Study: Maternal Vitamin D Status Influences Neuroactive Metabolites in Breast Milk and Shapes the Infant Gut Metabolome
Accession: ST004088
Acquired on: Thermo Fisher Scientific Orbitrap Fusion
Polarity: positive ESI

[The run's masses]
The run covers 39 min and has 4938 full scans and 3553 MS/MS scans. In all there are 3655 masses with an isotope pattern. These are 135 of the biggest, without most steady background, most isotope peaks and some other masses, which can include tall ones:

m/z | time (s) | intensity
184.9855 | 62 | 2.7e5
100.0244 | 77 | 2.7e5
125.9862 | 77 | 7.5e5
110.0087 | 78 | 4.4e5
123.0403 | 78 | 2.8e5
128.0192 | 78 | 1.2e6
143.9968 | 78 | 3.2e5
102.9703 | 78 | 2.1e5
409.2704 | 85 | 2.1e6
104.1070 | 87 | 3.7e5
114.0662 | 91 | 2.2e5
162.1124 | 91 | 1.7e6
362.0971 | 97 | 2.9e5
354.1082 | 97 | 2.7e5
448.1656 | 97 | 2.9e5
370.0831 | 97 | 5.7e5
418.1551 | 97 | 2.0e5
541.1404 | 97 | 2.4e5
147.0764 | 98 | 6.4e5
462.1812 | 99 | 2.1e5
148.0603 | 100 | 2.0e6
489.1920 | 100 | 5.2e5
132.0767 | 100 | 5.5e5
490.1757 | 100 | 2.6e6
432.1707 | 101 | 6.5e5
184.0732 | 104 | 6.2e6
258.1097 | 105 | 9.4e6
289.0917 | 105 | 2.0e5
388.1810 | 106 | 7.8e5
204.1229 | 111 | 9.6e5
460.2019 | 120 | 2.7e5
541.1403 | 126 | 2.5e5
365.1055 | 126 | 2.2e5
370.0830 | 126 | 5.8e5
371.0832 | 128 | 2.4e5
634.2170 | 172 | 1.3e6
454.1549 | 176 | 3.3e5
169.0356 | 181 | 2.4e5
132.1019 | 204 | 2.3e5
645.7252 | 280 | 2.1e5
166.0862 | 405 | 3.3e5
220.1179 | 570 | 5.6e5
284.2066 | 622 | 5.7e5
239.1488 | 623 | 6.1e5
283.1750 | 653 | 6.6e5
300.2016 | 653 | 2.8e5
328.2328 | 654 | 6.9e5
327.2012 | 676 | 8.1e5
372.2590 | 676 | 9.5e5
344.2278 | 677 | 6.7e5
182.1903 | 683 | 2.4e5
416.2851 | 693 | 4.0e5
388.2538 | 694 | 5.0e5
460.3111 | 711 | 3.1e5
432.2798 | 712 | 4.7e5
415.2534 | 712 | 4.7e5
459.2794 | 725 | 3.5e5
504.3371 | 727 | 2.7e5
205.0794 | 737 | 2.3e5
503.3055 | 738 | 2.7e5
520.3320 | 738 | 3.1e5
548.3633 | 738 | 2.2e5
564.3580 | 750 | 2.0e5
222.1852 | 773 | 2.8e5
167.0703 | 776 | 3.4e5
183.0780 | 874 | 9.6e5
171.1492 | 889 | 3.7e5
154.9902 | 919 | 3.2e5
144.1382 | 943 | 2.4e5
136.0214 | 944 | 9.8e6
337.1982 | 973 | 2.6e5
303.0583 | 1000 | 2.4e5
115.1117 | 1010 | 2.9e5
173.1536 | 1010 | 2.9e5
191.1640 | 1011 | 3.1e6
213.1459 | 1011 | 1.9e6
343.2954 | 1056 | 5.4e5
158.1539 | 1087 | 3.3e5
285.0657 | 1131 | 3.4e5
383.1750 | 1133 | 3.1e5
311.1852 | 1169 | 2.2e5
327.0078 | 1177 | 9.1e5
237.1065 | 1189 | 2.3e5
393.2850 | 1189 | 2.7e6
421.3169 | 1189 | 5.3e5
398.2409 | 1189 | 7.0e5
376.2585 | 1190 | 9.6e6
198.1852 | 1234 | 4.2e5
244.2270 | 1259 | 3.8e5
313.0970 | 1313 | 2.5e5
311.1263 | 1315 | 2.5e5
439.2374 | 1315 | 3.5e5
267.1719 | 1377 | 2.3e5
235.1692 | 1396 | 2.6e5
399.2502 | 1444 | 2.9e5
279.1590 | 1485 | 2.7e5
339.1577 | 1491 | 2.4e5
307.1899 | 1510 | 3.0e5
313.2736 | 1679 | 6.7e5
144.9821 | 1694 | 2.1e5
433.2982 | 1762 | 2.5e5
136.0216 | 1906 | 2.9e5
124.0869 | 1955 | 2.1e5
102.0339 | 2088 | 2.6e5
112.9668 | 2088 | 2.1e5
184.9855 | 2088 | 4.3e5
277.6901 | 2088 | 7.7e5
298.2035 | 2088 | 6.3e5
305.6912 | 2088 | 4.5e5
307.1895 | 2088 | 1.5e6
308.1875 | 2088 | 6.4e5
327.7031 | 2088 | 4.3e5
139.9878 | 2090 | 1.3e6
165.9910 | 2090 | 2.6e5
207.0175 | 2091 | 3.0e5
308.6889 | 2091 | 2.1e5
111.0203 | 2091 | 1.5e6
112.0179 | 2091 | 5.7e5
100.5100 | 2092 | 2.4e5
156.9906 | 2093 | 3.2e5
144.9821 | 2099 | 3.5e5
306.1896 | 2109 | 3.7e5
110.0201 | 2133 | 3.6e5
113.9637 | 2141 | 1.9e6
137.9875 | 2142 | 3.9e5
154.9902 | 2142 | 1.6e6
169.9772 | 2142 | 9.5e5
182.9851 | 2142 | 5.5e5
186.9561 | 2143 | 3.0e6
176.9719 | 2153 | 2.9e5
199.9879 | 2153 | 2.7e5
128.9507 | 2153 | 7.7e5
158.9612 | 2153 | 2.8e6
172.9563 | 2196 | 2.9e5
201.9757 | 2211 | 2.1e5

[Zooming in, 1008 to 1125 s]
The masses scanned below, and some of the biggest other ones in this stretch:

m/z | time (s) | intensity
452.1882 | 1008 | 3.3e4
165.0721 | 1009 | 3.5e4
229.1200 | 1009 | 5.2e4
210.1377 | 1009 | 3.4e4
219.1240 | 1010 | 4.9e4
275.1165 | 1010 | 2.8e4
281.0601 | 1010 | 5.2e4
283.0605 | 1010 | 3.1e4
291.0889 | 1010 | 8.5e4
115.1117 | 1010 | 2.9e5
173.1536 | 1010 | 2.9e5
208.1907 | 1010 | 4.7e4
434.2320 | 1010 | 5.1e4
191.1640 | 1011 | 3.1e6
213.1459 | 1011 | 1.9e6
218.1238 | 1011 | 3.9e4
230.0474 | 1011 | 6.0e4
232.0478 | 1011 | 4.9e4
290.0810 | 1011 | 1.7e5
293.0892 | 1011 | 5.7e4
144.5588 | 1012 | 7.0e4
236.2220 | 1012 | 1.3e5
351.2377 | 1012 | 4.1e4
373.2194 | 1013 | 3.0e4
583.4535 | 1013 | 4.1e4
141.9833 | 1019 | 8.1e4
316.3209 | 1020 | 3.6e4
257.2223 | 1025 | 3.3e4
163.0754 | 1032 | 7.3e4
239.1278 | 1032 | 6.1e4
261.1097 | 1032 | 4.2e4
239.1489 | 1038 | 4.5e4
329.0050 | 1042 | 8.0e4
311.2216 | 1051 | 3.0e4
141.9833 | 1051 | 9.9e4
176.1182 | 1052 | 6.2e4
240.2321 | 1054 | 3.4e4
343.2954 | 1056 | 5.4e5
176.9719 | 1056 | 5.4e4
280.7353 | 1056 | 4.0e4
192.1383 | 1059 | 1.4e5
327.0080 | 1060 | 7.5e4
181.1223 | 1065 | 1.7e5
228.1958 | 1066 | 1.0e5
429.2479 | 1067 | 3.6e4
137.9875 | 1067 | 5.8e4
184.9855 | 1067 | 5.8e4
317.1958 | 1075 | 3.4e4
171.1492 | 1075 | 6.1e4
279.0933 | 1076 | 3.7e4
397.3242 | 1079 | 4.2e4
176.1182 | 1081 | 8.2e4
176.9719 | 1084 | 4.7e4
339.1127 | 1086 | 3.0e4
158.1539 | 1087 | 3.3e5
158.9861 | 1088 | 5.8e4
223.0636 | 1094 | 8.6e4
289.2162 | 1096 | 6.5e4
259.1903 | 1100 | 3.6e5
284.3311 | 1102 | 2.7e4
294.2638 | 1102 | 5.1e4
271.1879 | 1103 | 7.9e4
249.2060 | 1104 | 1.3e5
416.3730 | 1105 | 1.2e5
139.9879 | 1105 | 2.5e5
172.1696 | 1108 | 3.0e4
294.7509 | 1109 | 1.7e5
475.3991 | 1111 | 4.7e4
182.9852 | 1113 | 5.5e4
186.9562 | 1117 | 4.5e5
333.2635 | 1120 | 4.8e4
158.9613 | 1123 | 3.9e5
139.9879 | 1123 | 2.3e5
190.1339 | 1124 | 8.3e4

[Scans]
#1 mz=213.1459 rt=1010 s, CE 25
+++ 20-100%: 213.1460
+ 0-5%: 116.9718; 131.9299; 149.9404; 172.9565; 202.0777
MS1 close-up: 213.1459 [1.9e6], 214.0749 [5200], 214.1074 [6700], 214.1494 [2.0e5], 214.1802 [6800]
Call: Likely inorganic or metal-containing ion. A better scan would help confirm this. (p = 0.78)

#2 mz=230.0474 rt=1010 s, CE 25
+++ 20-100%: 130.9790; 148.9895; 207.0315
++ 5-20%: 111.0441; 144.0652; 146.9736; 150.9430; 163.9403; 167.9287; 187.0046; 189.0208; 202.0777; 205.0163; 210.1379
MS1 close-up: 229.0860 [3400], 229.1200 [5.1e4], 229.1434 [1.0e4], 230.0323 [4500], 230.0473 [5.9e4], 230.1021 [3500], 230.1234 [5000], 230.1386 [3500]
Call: Small ions: 144.0652 C6H10NO3+, 111.0441 C6H7O2+. No formula scored well. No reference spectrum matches.

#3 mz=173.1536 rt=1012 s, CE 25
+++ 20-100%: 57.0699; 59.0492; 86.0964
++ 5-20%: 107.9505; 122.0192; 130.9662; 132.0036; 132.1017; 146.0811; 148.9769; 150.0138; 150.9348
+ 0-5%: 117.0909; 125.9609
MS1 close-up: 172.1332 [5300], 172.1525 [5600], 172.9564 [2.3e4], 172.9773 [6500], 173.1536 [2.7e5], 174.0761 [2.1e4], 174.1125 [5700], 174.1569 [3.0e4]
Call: Small ions: 59.0492 C3H7O+, 57.0699 C4H9+. No formula scored well. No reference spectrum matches.

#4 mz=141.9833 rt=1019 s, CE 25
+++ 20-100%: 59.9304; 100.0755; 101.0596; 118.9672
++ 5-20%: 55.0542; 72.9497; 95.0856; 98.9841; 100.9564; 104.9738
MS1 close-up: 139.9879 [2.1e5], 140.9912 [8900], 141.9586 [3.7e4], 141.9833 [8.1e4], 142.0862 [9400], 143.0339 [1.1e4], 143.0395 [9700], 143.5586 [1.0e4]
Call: Likely inorganic or metal-containing ion. A better scan would help confirm this. (p = 0.78)

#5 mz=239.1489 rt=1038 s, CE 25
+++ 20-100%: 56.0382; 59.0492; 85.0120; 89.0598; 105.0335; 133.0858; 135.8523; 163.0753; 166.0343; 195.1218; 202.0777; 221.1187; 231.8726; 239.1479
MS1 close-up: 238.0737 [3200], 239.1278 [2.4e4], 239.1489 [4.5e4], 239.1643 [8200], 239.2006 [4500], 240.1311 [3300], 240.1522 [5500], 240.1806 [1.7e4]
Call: [M+H]+ of C10H22O6; best candidate, uncertain: pentaethylene glycol, OCCOCCOCCOCCOCCO. (p = 0.50).
Structure candidates for C10H22O6 [M+H]+, most likely first: 0.50 pentaethylene glycol, OCCOCCOCCOCCOCCO; 0.50 none of these
Peaks: m/z 59.0492 C3H7O+ (C7H16O5 lost); m/z 89.0598 C4H9O2+ (C6H14O4 lost); m/z 105.0335 C7H5O+; m/z 133.0858 C6H13O3+ (C4H10O3 lost); m/z 195.1218 C8H19O5+ (C2H4O lost); m/z 239.1479 C10H23O6+ (precursor)

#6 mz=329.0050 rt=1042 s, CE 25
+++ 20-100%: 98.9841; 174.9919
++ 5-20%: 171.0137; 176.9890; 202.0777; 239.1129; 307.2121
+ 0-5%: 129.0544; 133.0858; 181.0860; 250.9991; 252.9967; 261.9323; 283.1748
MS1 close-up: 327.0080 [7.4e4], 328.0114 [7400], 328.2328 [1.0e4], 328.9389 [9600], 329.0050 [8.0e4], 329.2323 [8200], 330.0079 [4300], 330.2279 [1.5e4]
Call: Ion formula C9H19Cl3O4P+; adduct and structure open. (p = 0.96) Likely class: Organic phosphoric acids and derivatives. What was isolated is the M+2 isotope of that ion.

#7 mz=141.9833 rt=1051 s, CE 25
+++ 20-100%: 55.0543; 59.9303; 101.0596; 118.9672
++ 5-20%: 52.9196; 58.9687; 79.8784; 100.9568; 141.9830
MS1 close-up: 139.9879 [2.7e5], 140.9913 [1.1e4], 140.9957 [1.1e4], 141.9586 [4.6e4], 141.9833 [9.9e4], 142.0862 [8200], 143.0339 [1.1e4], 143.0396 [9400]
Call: No formula scored well. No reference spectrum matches.

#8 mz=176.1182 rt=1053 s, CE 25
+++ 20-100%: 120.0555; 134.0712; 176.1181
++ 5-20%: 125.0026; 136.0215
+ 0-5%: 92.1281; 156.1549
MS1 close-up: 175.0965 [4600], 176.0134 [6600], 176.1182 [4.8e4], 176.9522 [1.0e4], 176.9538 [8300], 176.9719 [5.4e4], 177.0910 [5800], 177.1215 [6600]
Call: Tentative composition C10H14N3+. (p = 0.76).
Peaks: m/z 120.0555 C6H6N3+ (C4H8 lost); m/z 134.0712 C7H8N3+ (C3H6 lost); m/z 176.1181 C10H14N3+ (precursor)

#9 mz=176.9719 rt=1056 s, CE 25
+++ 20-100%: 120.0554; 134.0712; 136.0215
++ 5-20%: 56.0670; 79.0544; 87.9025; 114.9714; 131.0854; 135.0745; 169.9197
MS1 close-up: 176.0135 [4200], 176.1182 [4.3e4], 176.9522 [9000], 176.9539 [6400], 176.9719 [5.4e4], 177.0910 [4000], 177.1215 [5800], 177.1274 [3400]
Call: No formula scored well. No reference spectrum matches.

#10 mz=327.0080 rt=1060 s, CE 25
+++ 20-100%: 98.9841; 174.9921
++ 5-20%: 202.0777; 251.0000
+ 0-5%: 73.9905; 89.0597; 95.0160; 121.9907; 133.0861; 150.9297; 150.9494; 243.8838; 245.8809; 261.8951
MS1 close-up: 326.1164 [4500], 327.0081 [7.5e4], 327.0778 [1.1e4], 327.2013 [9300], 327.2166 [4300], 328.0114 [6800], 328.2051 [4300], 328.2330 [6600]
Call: Tentative composition C9H19Cl3O4P+. This spectrum alone may not be enough to confirm it. (p = 0.77)

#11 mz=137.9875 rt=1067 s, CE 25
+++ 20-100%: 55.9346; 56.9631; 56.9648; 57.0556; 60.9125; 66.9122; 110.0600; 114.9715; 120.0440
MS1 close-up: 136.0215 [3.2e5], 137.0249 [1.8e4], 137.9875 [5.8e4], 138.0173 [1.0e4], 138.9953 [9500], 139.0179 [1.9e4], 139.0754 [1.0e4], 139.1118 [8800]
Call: Likely inorganic or metal-containing ion. (p = 0.65)

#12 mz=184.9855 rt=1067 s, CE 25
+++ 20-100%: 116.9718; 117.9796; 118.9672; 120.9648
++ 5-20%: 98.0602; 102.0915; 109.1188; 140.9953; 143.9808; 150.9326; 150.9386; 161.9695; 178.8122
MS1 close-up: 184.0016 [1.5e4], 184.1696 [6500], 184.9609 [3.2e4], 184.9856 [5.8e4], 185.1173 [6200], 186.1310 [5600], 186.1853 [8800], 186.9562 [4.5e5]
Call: Likely inorganic or metal-containing ion. (p = 0.65)

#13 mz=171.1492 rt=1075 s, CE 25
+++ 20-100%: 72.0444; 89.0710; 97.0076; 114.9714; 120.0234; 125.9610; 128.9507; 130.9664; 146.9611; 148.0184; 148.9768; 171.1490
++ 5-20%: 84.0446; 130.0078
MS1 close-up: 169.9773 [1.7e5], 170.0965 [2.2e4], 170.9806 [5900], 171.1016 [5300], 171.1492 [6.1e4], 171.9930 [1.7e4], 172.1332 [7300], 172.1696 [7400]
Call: Tentative composition C9H19N2O+. Some main peaks are unassigned, so the spectrum may be mixed.

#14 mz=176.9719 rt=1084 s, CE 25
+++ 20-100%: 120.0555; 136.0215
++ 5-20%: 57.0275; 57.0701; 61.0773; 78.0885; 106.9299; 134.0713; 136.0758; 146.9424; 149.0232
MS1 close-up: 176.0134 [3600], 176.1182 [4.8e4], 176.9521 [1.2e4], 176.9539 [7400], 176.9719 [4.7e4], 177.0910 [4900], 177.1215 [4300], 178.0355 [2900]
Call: No formula scored well. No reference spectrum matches.

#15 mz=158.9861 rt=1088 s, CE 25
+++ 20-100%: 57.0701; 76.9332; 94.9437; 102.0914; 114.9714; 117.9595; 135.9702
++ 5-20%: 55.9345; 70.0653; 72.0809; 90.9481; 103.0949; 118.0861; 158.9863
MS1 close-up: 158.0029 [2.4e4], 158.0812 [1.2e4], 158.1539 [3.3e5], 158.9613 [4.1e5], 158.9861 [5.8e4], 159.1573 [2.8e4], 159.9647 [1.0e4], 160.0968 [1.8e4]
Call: Likely inorganic or metal-containing ion. (p = 0.80) The spectrum may be mixed.

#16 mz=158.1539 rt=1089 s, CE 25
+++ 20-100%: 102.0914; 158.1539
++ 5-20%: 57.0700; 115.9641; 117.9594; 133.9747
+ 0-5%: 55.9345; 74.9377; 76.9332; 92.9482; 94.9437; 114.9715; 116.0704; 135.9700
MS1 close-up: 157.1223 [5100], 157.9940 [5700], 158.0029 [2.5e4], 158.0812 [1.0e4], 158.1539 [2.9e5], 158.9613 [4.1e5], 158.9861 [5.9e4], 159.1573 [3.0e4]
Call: Likely formula C9H19NO ([M+H]+, ion C9H20NO+).

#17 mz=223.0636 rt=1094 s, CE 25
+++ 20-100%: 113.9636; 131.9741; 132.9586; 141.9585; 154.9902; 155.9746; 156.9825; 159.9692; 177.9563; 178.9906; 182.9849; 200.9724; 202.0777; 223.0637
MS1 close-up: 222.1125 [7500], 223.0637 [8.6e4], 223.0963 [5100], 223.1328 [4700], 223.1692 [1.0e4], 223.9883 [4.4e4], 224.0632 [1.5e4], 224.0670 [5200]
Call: Likely inorganic or metal-containing ion. (p = 0.80)

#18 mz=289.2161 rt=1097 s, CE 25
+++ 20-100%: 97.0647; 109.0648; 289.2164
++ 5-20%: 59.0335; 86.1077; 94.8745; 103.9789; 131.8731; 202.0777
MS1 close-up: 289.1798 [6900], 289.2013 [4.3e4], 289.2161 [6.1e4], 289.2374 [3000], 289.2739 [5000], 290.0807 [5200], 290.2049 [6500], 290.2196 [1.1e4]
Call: [M+H]+ of C19H28O2; best candidate, uncertain: Testosterone, CC12CCC(=O)C=C1CCC1C2CCC2(C)C(O)CCC12. (p = 0.52). Likely class: Steroids and steroid derivatives.
Structure candidates for C19H28O2 [M+H]+, most likely first: 0.52 Testosterone, CC12CCC(=O)C=C1CCC1C2CCC2(C)C(O)CCC12; 0.08 Benorterone, CC12CCC(=O)C=C1CC1C2CCC2(C)C1CCC2(C)O; 0.06 17beta-hydroxy-2alpha-methylestr-4-en-3-one, CC1CC2C(=CC1=O)CCC1C2CCC2(C)C(O)CCC12; 0.03 CC12CCCC1C1CCC3=CC(=O)CCC3(C)C1C(O)C2; 0.31 none of these
Peaks: m/z 97.0647 C6H9O+ (C13H20O lost); m/z 109.0648 C7H9O+ (C12H20O lost); m/z 289.2164 C19H29O2+ (precursor)

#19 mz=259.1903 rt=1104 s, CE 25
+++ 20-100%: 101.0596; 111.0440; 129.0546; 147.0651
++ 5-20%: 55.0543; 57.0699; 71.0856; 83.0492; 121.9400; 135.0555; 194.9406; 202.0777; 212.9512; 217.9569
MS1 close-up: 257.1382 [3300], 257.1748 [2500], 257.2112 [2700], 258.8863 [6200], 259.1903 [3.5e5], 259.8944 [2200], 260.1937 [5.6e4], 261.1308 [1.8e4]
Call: [M+H]+ of C14H26O4; probably Mono(2-ethylhexyl) adipate, CCCCC(CC)COC(=O)CCCCC(=O)O or a near isomer. (p = 0.82). Likely class: Fatty Acyls.
Structure candidates for C14H26O4 [M+H]+, most likely first: 0.20 Mono(2-ethylhexyl) adipate, CCCCC(CC)COC(=O)CCCCC(=O)O; 0.04 Diisobutyl adipate, CC(C)COC(=O)CCCCC(=O)OCC(C)C; 0.76 none of these
Peaks: m/z 55.0543 C4H7+; m/z 57.0699 C4H9+; m/z 71.0856 C5H11+ (C9H16O4 lost); m/z 83.0492 C5H7O+ (C9H20O3 lost); m/z 101.0596 C5H9O2+ (C9H18O2 lost); m/z 111.0440 C6H7O2+; m/z 129.0546 C6H9O3+ (C8H18O lost); m/z 147.0651 C6H11O4+ (C8H16 lost)

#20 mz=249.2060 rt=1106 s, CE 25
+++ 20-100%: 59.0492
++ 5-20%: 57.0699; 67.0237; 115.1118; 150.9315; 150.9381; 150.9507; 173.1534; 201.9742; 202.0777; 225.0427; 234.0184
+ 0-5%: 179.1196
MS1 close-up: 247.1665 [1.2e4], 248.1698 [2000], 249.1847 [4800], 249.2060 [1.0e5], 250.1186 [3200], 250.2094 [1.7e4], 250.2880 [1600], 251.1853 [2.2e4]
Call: Candidate ion formulas, none certain: C13H29O4+ 0.52. If right, neutral C13H28O4, [M+H]+. If C13H29O4+: fragments: 173.1534 C10H21O2+, 115.1118 C7H15O+, 59.0492 C3H7O+, 57.0699 C4H9+. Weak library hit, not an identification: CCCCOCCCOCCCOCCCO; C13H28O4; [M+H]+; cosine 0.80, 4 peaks.

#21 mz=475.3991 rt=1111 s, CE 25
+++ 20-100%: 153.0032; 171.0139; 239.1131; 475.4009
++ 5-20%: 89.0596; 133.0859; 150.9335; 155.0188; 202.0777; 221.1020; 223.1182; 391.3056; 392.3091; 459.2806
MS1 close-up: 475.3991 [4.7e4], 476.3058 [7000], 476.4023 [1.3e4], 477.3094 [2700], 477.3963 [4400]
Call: Small ions: 133.0859 C6H13O3+, 89.0596 C4H9O2+. No formula scored well. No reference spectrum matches.

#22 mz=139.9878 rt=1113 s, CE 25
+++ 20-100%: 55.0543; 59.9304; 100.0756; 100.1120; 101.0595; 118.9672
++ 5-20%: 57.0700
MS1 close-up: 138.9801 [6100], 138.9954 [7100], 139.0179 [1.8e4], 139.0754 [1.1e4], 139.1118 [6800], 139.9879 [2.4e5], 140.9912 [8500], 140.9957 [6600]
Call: Likely inorganic or metal-containing ion. A better scan would help confirm this. (p = 0.78)

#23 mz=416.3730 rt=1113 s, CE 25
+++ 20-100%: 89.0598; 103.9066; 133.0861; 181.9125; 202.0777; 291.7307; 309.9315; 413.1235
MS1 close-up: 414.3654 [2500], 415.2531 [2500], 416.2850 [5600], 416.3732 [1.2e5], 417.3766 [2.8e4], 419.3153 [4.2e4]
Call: Tentative composition C24H50NO4+.

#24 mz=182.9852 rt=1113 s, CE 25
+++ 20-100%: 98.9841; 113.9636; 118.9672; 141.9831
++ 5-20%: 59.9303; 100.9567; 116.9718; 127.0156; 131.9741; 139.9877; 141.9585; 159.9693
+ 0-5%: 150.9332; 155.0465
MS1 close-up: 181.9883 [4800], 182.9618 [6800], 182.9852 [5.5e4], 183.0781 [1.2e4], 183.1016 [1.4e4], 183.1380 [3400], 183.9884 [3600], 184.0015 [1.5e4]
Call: Likely inorganic or metal-containing ion. (p = 0.80)

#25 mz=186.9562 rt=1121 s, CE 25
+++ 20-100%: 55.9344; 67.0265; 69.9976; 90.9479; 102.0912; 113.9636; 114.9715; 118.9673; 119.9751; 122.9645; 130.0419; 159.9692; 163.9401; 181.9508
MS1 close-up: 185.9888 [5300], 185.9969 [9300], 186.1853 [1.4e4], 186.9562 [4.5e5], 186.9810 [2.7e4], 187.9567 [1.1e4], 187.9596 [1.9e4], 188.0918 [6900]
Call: Likely inorganic or metal-containing ion. (p = 0.80)

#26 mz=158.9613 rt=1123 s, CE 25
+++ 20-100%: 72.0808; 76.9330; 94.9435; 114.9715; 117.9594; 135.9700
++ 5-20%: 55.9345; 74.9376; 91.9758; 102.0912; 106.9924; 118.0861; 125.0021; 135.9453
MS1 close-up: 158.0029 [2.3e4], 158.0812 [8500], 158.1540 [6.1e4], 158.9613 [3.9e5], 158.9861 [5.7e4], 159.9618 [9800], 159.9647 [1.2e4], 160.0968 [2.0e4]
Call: Likely salt cluster ion. (p = 0.80)

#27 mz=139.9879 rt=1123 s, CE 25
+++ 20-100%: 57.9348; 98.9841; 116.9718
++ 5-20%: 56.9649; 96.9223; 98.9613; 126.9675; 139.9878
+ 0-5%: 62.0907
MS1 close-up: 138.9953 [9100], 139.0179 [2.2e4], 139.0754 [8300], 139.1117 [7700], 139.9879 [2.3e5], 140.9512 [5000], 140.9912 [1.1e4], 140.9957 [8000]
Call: Likely inorganic or metal-containing ion. (p = 0.80)

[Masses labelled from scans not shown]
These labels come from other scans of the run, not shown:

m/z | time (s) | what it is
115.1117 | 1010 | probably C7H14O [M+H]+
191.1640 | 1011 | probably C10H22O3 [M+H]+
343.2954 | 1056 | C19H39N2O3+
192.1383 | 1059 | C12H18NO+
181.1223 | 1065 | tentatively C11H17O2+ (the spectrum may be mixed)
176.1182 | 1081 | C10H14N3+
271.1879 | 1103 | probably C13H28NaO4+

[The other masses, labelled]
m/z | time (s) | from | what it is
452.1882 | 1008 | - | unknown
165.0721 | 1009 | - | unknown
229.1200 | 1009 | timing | probably [M+K]+ of the molecule that gives 191.1640 (C10H22O3)
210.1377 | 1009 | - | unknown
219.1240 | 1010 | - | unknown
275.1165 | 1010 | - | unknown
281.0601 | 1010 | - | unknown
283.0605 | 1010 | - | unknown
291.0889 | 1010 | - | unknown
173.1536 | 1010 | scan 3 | unknown
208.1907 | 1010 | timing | probably [M+NH4]+ of the molecule that gives 191.1640 (C10H22O3)
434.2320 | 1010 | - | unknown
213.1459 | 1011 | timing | probably [M+Na]+ of the molecule that gives 191.1640 (C10H22O3)
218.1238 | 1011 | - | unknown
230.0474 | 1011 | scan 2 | unknown
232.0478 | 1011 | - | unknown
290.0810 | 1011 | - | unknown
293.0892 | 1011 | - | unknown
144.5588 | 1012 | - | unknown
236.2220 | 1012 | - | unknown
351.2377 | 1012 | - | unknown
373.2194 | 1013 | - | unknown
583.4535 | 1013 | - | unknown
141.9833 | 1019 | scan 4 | probably an inorganic or metal-containing ion
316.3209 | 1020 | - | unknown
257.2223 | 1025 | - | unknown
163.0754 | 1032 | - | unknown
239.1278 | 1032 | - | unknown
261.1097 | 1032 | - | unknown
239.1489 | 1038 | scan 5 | tentatively pentaethylene glycol, C10H22O6 [M+H]+, usually a lab contaminant
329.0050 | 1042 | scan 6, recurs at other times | perhaps an isotope peak of C9H19Cl3O4P+ (perhaps background, or a peak's tail)
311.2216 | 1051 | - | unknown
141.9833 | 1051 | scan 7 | unknown
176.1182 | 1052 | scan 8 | tentatively C10H14N3+
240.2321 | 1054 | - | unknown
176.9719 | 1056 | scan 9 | unknown
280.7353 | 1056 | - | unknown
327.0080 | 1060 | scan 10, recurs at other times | tentatively C9H19Cl3O4P+ (perhaps background, or a peak's tail)
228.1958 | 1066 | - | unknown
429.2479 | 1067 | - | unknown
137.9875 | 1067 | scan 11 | probably an inorganic or metal-containing ion
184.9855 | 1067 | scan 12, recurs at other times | probably an inorganic or metal-containing ion (perhaps background, or a peak's tail)
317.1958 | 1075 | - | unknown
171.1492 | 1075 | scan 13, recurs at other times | tentatively C9H19N2O+ (the spectrum may be mixed) (perhaps background, or a peak's tail)
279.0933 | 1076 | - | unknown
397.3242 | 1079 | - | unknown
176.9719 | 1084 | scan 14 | unknown
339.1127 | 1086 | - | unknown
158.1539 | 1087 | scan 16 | probably C9H19NO [M+H]+
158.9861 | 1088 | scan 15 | probably an inorganic or metal-containing ion
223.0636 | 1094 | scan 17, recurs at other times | probably an inorganic or metal-containing ion (perhaps background, or a peak's tail)
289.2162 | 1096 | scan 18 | tentatively Testosterone, C19H28O2 [M+H]+
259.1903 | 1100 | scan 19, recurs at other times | likely Mono(2-ethylhexyl) adipate or an isomer, C14H26O4 [M+H]+, usually a lab contaminant (perhaps background, or a peak's tail)
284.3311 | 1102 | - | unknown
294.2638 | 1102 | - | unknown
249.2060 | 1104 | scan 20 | unknown
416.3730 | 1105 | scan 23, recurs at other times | tentatively C24H50NO4+ (perhaps background, or a peak's tail)
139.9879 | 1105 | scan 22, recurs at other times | probably an inorganic or metal-containing ion (perhaps background, or a peak's tail)
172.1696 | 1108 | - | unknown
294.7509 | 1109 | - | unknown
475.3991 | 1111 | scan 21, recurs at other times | unknown (perhaps background, or a peak's tail)
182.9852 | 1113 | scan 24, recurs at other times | probably an inorganic or metal-containing ion (perhaps background, or a peak's tail)
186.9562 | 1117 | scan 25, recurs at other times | probably an inorganic or metal-containing ion (perhaps background, or a peak's tail)
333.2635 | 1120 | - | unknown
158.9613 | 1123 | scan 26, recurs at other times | probably a salt cluster ion (perhaps background, or a peak's tail)
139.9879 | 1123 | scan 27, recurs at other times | probably an inorganic or metal-containing ion (perhaps background, or a peak's tail)
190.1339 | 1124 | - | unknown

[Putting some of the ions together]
- At 1011 s, 4 masses probably come from one molecule, C10H22O3: 191.1640 [M+H]+, 213.1459 [M+Na]+, 208.1907 [M+NH4]+ and 229.1200 [M+K]+.